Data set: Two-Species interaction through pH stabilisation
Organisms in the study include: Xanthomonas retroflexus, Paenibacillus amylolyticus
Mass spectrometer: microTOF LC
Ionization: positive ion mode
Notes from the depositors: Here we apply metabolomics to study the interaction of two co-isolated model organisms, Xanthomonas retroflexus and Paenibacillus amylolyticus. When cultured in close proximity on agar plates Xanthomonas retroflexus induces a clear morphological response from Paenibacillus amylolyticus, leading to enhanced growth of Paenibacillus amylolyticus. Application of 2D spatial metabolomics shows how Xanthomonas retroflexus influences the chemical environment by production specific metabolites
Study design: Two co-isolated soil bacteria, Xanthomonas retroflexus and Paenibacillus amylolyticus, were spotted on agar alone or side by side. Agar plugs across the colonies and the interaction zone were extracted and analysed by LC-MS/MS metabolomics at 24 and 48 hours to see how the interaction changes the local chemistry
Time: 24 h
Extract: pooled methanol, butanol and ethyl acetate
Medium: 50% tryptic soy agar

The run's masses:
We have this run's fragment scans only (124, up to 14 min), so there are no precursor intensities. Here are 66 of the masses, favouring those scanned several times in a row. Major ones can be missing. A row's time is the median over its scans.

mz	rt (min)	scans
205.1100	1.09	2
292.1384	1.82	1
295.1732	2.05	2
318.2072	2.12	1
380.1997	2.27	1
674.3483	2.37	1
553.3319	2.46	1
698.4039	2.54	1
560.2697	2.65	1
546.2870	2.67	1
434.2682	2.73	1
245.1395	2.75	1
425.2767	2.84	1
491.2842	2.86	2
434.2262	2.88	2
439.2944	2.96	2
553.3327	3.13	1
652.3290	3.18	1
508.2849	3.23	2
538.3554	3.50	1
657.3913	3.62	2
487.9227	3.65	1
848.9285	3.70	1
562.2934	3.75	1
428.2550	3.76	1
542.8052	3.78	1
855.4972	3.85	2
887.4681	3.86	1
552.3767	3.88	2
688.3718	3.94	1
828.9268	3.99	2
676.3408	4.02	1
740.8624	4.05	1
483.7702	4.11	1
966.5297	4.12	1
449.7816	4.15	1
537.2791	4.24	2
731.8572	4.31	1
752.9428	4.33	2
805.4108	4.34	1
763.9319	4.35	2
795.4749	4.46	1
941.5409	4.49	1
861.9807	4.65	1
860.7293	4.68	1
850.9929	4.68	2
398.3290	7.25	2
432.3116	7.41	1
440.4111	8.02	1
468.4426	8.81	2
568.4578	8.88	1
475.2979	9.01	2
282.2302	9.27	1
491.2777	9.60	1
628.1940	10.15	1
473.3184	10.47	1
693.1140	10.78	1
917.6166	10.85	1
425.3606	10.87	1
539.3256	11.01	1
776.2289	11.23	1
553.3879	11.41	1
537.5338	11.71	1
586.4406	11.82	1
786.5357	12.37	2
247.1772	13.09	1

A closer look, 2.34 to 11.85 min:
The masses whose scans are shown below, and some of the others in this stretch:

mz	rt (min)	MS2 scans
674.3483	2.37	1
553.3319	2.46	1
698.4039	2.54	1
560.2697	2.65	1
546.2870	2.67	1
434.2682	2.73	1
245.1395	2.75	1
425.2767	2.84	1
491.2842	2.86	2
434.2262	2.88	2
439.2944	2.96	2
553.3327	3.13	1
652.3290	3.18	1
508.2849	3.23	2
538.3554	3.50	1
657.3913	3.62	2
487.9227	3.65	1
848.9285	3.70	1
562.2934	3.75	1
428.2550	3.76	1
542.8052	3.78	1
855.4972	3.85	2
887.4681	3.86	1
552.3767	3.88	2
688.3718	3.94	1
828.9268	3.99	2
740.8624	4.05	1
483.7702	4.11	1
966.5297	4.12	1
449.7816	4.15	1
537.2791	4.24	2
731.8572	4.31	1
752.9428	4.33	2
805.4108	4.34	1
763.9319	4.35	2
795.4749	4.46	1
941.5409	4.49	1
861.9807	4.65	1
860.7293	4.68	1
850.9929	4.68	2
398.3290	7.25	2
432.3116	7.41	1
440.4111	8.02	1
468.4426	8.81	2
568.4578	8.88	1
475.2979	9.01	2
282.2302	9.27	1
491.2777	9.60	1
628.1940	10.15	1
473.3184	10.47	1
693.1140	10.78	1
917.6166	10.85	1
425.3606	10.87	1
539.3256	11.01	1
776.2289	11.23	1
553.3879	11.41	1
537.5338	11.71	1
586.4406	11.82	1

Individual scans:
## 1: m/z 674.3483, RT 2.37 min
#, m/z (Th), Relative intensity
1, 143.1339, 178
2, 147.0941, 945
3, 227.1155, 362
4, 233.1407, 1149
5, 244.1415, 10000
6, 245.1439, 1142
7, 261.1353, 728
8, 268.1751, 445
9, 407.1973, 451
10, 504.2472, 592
C32H48N7O9+; most likely C32H47N7O9 as [M+H]+. No structure assigned. This scan alone may not settle the call.
Ranked candidates for C32H47N7O9 [M+H]+:
CC(N)C(=O)NC(C(=O)N1CCCC1C(=O)NC(Cc1ccc(O)cc1)C(=O)N1CCCC1C(=O)NC(CCC(N)=O)C(=O)O)C(C)C (37%)
something else (63%)

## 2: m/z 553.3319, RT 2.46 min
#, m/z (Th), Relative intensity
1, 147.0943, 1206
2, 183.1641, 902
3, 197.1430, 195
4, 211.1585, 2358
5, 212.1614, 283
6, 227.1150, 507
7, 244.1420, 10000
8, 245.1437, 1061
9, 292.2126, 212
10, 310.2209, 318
C26H45N6O7+; most likely C26H44N6O7 as [M+H]+. No structure assigned. This scan alone may not settle the call.
Ranked candidates for C26H44N6O7 [M+H]+:
CC(C)CC(N)C(=O)N1CCCC1C(=O)NC(C(=O)N1CCCC1C(=O)NC(CCC(N)=O)C(=O)O)C(C)C (37%)
CCC(C)C(N)C(=O)N1CCCC1C(=O)NC(C(=O)N1CCCC1C(=O)NC(CCC(N)=O)C(=O)O)C(C)C (in silico) (3%)
something else (60%)

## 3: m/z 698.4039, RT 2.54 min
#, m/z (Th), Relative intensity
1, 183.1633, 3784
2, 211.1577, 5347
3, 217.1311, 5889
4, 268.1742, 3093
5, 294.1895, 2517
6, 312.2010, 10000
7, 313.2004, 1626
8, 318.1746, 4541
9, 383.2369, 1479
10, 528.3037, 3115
C32H56N7O10+; most likely C32H55N7O10 as [M+H]+. No structure assigned. This scan alone may not settle the call.

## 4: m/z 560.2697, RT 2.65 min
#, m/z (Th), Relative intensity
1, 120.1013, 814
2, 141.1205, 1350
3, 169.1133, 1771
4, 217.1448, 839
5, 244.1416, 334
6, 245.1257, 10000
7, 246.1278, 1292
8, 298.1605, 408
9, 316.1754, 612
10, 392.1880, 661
[M+H]+ of C27H37N5O8; a weak lead is CC(N)C(=O)N1CCCC1C(=O)NC(Cc1ccccc1)C(=O)N1CCCC1C(=O)NC(CCC(=O)O)C(=O)O or something close to it. This scan alone may not settle the call.

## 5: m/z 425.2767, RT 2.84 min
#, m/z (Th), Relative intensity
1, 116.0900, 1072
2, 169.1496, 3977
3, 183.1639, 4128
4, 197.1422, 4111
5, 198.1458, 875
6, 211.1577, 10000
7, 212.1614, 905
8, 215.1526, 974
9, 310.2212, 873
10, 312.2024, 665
C21H37N4O5+; most likely C21H36N4O5 as [M+H]+. No structure assigned. This scan alone may not settle the call.
Ranked candidates for C21H36N4O5 [M+H]+:
CC(C)CC(N)C(=O)N1CCCC1C(=O)NC(C(=O)N1CCCC1C(=O)O)C(C)C (in silico) (13%)
CCC(C)C(N)C(=O)N1CCCC1C(=O)NC(C(=O)N1CCCC1C(=O)O)C(C)C (in silico) (4%)
something else (83%)

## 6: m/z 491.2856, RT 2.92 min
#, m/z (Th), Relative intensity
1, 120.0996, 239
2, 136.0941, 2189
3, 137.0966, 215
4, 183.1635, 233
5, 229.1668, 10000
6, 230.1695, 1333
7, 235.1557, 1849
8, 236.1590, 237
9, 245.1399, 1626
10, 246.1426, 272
The ion is C25H39N4O6+. This scan alone may not settle the call.

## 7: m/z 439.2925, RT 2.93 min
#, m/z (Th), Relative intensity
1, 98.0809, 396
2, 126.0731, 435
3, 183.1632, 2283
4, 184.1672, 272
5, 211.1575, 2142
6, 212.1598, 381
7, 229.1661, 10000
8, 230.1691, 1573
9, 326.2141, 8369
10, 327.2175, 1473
C22H39N4O5+; most likely C22H38N4O5 as [M+H]+. No structure assigned. Likely class: Polypeptides. This scan alone may not settle the call.
Ranked candidates for C22H38N4O5 [M+H]+:
CC(C)CC(N)C(=O)N1CCCC1C(=O)N1CCCC1C(=O)NC(CC(C)C)C(=O)O (6%)
CCC(C)C(N)C(=O)N1CCCC1C(=O)N1CCCC1C(=O)NC(CC(C)C)C(=O)O (in silico) (4%)
CCC(C)C(N)C(=O)N1CCCC1C(=O)N1CCCC1C(=O)NC(C(=O)O)C(C)CC (in silico) (3%)
something else (87%)

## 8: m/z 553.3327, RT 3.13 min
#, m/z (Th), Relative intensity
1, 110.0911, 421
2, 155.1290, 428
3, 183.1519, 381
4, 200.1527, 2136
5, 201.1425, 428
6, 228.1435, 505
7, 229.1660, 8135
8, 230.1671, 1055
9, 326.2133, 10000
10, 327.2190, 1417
Tentative composition C26H45N6O7+. This scan alone may not settle the call.
Ranked candidates for C26H44N6O7 [M+H]+:
CCC(C)C(NC(=O)C(N)CC(N)=O)C(=O)N1CCCC1C(=O)N1CCCC1C(=O)NC(CC(C)C)C(=O)O (19%)
CCC(C)C(NC(=O)C1CCCN1C(=O)C1CCCN1C(=O)C(NC(=O)C(N)CC(N)=O)C(C)CC)C(=O)O (in silico) (4%)
something else (77%)

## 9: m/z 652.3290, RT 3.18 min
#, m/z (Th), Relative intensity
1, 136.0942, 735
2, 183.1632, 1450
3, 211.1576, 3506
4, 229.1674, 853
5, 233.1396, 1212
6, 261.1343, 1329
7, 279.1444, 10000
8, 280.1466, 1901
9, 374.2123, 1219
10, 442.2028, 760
Tentative composition C34H46N5O8+. This scan alone may not settle the call.
Ranked candidates for C34H45N5O8 [M+H]+:
CC(C)CC(N)C(=O)N1CCCC1C(=O)NC(Cc1ccc(O)cc1)C(=O)N1CCCC1C(=O)NC(Cc1ccc(O)cc1)C(=O)O (15%)
CCC(C)C(N)C(=O)N1CCCC1C(=O)NC(Cc1ccc(O)cc1)C(=O)N1CCCC1C(=O)NC(Cc1ccc(O)cc1)C(=O)O (in silico) (3%)
something else (82%)

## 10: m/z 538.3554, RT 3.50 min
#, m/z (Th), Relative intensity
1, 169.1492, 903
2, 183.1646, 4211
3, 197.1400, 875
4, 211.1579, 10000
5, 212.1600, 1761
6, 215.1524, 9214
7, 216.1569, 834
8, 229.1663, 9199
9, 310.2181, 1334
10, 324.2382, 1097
C27H48N5O6+; most likely C27H47N5O6 as [M+H]+. No structure assigned. This scan alone may not settle the call.

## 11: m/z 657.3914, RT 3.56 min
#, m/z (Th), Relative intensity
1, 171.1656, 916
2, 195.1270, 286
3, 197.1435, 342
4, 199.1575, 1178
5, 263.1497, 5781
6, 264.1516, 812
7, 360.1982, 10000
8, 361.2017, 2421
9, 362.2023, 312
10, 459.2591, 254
Likely CC(C)C(N)C(=O)NC(C(=O)NC(C(=O)N1CCCC1C(=O)N1CCCC1C(=O)NC(Cc1ccccc1)C(=O)O)C(C)C)C(C)C or a close isomer (C34H52N6O7, [M+H]+).

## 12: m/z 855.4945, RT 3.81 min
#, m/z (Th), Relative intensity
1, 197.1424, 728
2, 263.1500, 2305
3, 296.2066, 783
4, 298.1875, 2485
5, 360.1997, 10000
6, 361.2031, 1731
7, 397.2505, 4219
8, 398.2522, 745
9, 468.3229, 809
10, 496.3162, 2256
C43H67N8O10+; most likely C43H66N8O10 as [M+H]+. No structure assigned.
Ranked candidates for C43H66N8O10 [M+H]+:
CC(C)C(NC(=O)C(NC(=O)C1CCCN1C(=O)C(N)C(C)O)C(C)C)C(=O)NC(C(=O)N1CCCC1C(=O)N1CCCC1C(=O)NC(Cc1ccccc1)C(=O)O)C(C)C (16%)
something else (84%)

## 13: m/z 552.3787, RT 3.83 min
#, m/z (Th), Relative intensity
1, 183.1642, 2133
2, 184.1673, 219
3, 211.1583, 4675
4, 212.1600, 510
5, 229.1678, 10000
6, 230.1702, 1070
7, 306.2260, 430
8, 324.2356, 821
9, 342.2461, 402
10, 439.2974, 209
C28H50N5O6+; most likely C28H49N5O6 as [M+H]+. No structure assigned. Likely class: Carboxylic acids and derivatives. This scan alone may not settle the call.
Ranked candidates for C28H49N5O6 [M+H]+:
CCC(C)C(N)C(=O)N1CCCC1C(=O)NC(C(=O)N1CCCC1C(=O)NC(C(=O)O)C(C)CC)C(C)CC (in silico) (13%)
CC(C)CC(N)C(=O)N1CCCC1C(=O)NC(CC(C)C)C(=O)N1CCCC1C(=O)NC(CC(C)C)C(=O)O (4%)
something else (83%)

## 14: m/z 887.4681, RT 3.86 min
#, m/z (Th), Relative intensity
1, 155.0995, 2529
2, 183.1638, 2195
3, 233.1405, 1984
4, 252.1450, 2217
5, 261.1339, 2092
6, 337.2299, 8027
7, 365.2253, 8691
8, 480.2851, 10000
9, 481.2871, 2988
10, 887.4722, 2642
C46H63N8O10+; most likely C46H62N8O10 as [M+H]+. No structure assigned. This scan alone may not settle the call.
Ranked candidates for C46H62N8O10 [M+H]+:
CCC(C)C(NC(=O)C1CCCN1C(=O)CNC(=O)C1CCCN1C(=O)C(Cc1ccccc1)NC(=O)C1CCCN1C(=O)C(N)Cc1ccc(O)cc1)C(=O)N1CCCC1C(=O)O (26%)
something else (74%)

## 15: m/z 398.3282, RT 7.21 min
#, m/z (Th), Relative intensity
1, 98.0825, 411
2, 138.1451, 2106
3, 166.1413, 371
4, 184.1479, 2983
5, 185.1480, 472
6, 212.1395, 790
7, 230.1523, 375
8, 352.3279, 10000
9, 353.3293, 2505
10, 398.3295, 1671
Tentative composition C23H44NO4+. This scan alone may not settle the call.

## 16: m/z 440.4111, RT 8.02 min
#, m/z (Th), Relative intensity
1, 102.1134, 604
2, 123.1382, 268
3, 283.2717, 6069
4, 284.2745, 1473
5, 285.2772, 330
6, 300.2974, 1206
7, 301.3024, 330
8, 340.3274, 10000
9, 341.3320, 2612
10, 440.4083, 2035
The ion is C27H54NO3+. This scan alone may not settle the call. Some main peaks are unassigned, so the spectrum may be mixed.

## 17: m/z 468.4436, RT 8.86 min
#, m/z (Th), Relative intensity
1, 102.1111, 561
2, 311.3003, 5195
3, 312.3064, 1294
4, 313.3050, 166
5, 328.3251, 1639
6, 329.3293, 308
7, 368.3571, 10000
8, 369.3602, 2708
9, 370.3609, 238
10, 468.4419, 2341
Fragments: 368.3571 C23H46NO2+, 328.3251 C20H42NO2+. [M+H]+ of C29H57NO3; a weak lead is CCCCCCCCCCCCCCCCCC(=O)OCCN1C(C)(C)CC(O)CC1(C)C or something close to it.

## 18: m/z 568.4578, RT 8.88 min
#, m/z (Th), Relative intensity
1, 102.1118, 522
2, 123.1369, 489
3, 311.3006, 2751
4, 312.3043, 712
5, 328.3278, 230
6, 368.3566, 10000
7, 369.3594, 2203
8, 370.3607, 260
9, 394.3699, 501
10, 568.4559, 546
Fragments: 394.3699 C25H48NO2+, 368.3566 C23H46NO2+. C33H62NO6+; most likely C33H61NO6 as [M+H]+. No structure assigned.
Ranked candidates for C33H61NO6 [M+H]+:
CCCCCCCCCCCCCCCCCC(=O)OCCN1C(C)(C)CC(OC(=O)CCC(=O)O)CC1(C)C (in silico) (21%)
something else (79%)

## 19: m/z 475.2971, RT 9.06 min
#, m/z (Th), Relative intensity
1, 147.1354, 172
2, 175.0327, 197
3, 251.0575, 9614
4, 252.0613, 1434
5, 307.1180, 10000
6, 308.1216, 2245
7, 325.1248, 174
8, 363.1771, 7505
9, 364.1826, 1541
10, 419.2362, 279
Tentative composition C28H44O4P+. This scan alone may not settle the call. Some main peaks are unassigned, so the spectrum may be mixed.

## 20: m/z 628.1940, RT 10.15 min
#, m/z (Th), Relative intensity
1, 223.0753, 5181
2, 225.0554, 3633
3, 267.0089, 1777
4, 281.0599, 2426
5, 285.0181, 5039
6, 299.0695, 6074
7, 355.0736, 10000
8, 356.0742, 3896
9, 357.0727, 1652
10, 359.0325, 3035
Likely siloxane background ion. This scan alone may not settle the call.

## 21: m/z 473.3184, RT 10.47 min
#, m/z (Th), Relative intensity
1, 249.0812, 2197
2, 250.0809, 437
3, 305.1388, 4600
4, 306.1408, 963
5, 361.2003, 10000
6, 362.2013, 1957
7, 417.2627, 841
The ion is C29H46O3P+. This scan alone may not settle the call. Some main peaks are unassigned, so the spectrum may be mixed.

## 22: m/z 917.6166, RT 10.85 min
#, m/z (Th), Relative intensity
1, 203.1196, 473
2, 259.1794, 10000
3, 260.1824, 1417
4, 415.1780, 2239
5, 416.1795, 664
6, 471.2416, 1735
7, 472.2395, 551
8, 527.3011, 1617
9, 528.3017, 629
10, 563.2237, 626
Tentative composition C56H85O10+. This scan alone may not settle the call. Some main peaks are unassigned, so the spectrum may be mixed.

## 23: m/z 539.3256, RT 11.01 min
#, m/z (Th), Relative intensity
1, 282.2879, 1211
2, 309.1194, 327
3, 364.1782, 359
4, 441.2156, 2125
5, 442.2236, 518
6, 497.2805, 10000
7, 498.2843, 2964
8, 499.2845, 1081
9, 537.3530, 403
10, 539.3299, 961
Precursor loses C3H6 to 497.2805. C31H49NaO4P+; most likely C31H49O4P as [M+Na]+. No structure assigned. Likely class: Organic phosphoric acids and derivatives. Another ion of the same compound would help confirm this.

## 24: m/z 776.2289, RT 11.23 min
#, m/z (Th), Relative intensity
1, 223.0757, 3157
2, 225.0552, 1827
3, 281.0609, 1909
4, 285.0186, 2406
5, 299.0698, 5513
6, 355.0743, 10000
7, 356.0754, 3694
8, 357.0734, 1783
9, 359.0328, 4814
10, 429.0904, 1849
Likely siloxane background ion. This scan alone may not settle the call.

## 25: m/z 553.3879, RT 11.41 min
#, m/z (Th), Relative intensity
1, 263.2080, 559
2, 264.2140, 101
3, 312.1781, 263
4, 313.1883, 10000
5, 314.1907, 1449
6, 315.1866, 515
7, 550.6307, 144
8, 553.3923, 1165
Tentative composition C30H58NaO5S+. This scan alone may not settle the call.
Ranked candidates for C30H58O5S [M+Na]+:
Didodecyl 3,3'-sulphinylbispropionate, CCCCCCCCCCCCOC(=O)CC[S+]([O-])CCC(=O)OCCCCCCCCCCCC (24%)
something else (76%)

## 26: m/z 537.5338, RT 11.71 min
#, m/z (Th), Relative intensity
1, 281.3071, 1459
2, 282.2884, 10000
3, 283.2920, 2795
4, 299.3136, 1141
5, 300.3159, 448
Tentative composition C34H69N2O2+. Some main peaks are unassigned, so the spectrum may be mixed.

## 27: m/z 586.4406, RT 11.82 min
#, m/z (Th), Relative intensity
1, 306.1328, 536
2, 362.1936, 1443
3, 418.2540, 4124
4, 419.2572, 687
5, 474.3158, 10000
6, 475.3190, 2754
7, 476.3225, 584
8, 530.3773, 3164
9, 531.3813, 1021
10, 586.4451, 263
Precursor loses C4H8 to 530.3773. C36H61NO3P+; most likely C36H60NO3P as [M+H]+. No structure assigned.
Ranked candidates for C36H60NO3P [M+H]+:
CCCCN(CCCC)P(=O)(Oc1ccc(C(C)(C)C)cc1C(C)(C)C)Oc1ccc(C(C)(C)C)cc1C(C)(C)C (in silico) (11%)
CC(C)(C)c1cc(C(C)(C)C)c(OP(N)(=O)Oc2c(C(C)(C)C)cc(C(C)(C)C)cc2C(C)(C)C)c(C(C)(C)C)c1 (in silico) (3%)
something else (86%)

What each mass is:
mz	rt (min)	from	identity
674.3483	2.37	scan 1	probably C32H47N7O9 [M+H]+
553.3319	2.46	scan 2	probably C26H44N6O7 [M+H]+
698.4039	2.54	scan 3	probably C32H55N7O10 [M+H]+
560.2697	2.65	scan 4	tentatively CC(N)C(=O)N1CCCC1C(=O)NC(Cc1ccccc1)C(=O)N1CCCC1C(=O)NC(CCC(=O)O)C(=O)O or an isomer, C27H37N5O8 [M+H]+
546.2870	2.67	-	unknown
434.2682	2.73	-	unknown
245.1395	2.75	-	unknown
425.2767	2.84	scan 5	probably C21H36N4O5 [M+H]+
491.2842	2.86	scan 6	probably C25H39N4O6+
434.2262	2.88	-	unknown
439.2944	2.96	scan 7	probably C22H38N4O5 [M+H]+
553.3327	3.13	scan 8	tentatively C26H45N6O7+
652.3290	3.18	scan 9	tentatively C34H46N5O8+
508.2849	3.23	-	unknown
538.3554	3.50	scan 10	probably C27H47N5O6 [M+H]+
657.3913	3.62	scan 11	likely CC(C)C(N)C(=O)NC(C(=O)NC(C(=O)N1CCCC1C(=O)N1CCCC1C(=O)NC(Cc1ccccc1)C(=O)O)C(C)C)C(C)C or an isomer, C34H52N6O7 [M+H]+
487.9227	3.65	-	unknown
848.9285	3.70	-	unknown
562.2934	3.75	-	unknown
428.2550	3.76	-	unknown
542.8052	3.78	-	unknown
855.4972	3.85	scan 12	probably C43H66N8O10 [M+H]+
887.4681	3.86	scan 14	probably C46H62N8O10 [M+H]+
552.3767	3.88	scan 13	probably C28H49N5O6 [M+H]+
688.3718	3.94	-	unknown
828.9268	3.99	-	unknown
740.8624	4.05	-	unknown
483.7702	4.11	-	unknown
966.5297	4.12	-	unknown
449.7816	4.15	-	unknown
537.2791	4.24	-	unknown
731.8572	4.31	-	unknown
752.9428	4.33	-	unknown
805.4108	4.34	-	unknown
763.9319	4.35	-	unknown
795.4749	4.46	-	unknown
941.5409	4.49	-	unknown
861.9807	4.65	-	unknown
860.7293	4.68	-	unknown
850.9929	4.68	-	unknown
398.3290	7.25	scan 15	tentatively C23H44NO4+
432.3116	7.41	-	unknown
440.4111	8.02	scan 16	probably C27H54NO3+ (the spectrum may be mixed)
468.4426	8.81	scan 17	tentatively CCCCCCCCCCCCCCCCCC(=O)OCCN1C(C)(C)CC(O)CC1(C)C or an isomer, C29H57NO3 [M+H]+, usually a lab contaminant
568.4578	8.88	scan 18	probably C33H61NO6 [M+H]+
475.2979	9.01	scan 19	tentatively C28H44O4P+ (the spectrum may be mixed)
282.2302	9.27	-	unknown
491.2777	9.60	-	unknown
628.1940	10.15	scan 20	probably a siloxane background ion
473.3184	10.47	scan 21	probably C29H46O3P+ (the spectrum may be mixed)
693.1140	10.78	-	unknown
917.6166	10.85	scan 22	tentatively C56H85O10+ (the spectrum may be mixed)
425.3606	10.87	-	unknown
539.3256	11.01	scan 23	probably C31H49O4P [M+Na]+
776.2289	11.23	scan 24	probably a siloxane background ion
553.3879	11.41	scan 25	tentatively C30H58NaO5S+
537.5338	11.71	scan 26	tentatively C34H69N2O2+ (the spectrum may be mixed)
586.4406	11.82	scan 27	probably C36H60NO3P [M+H]+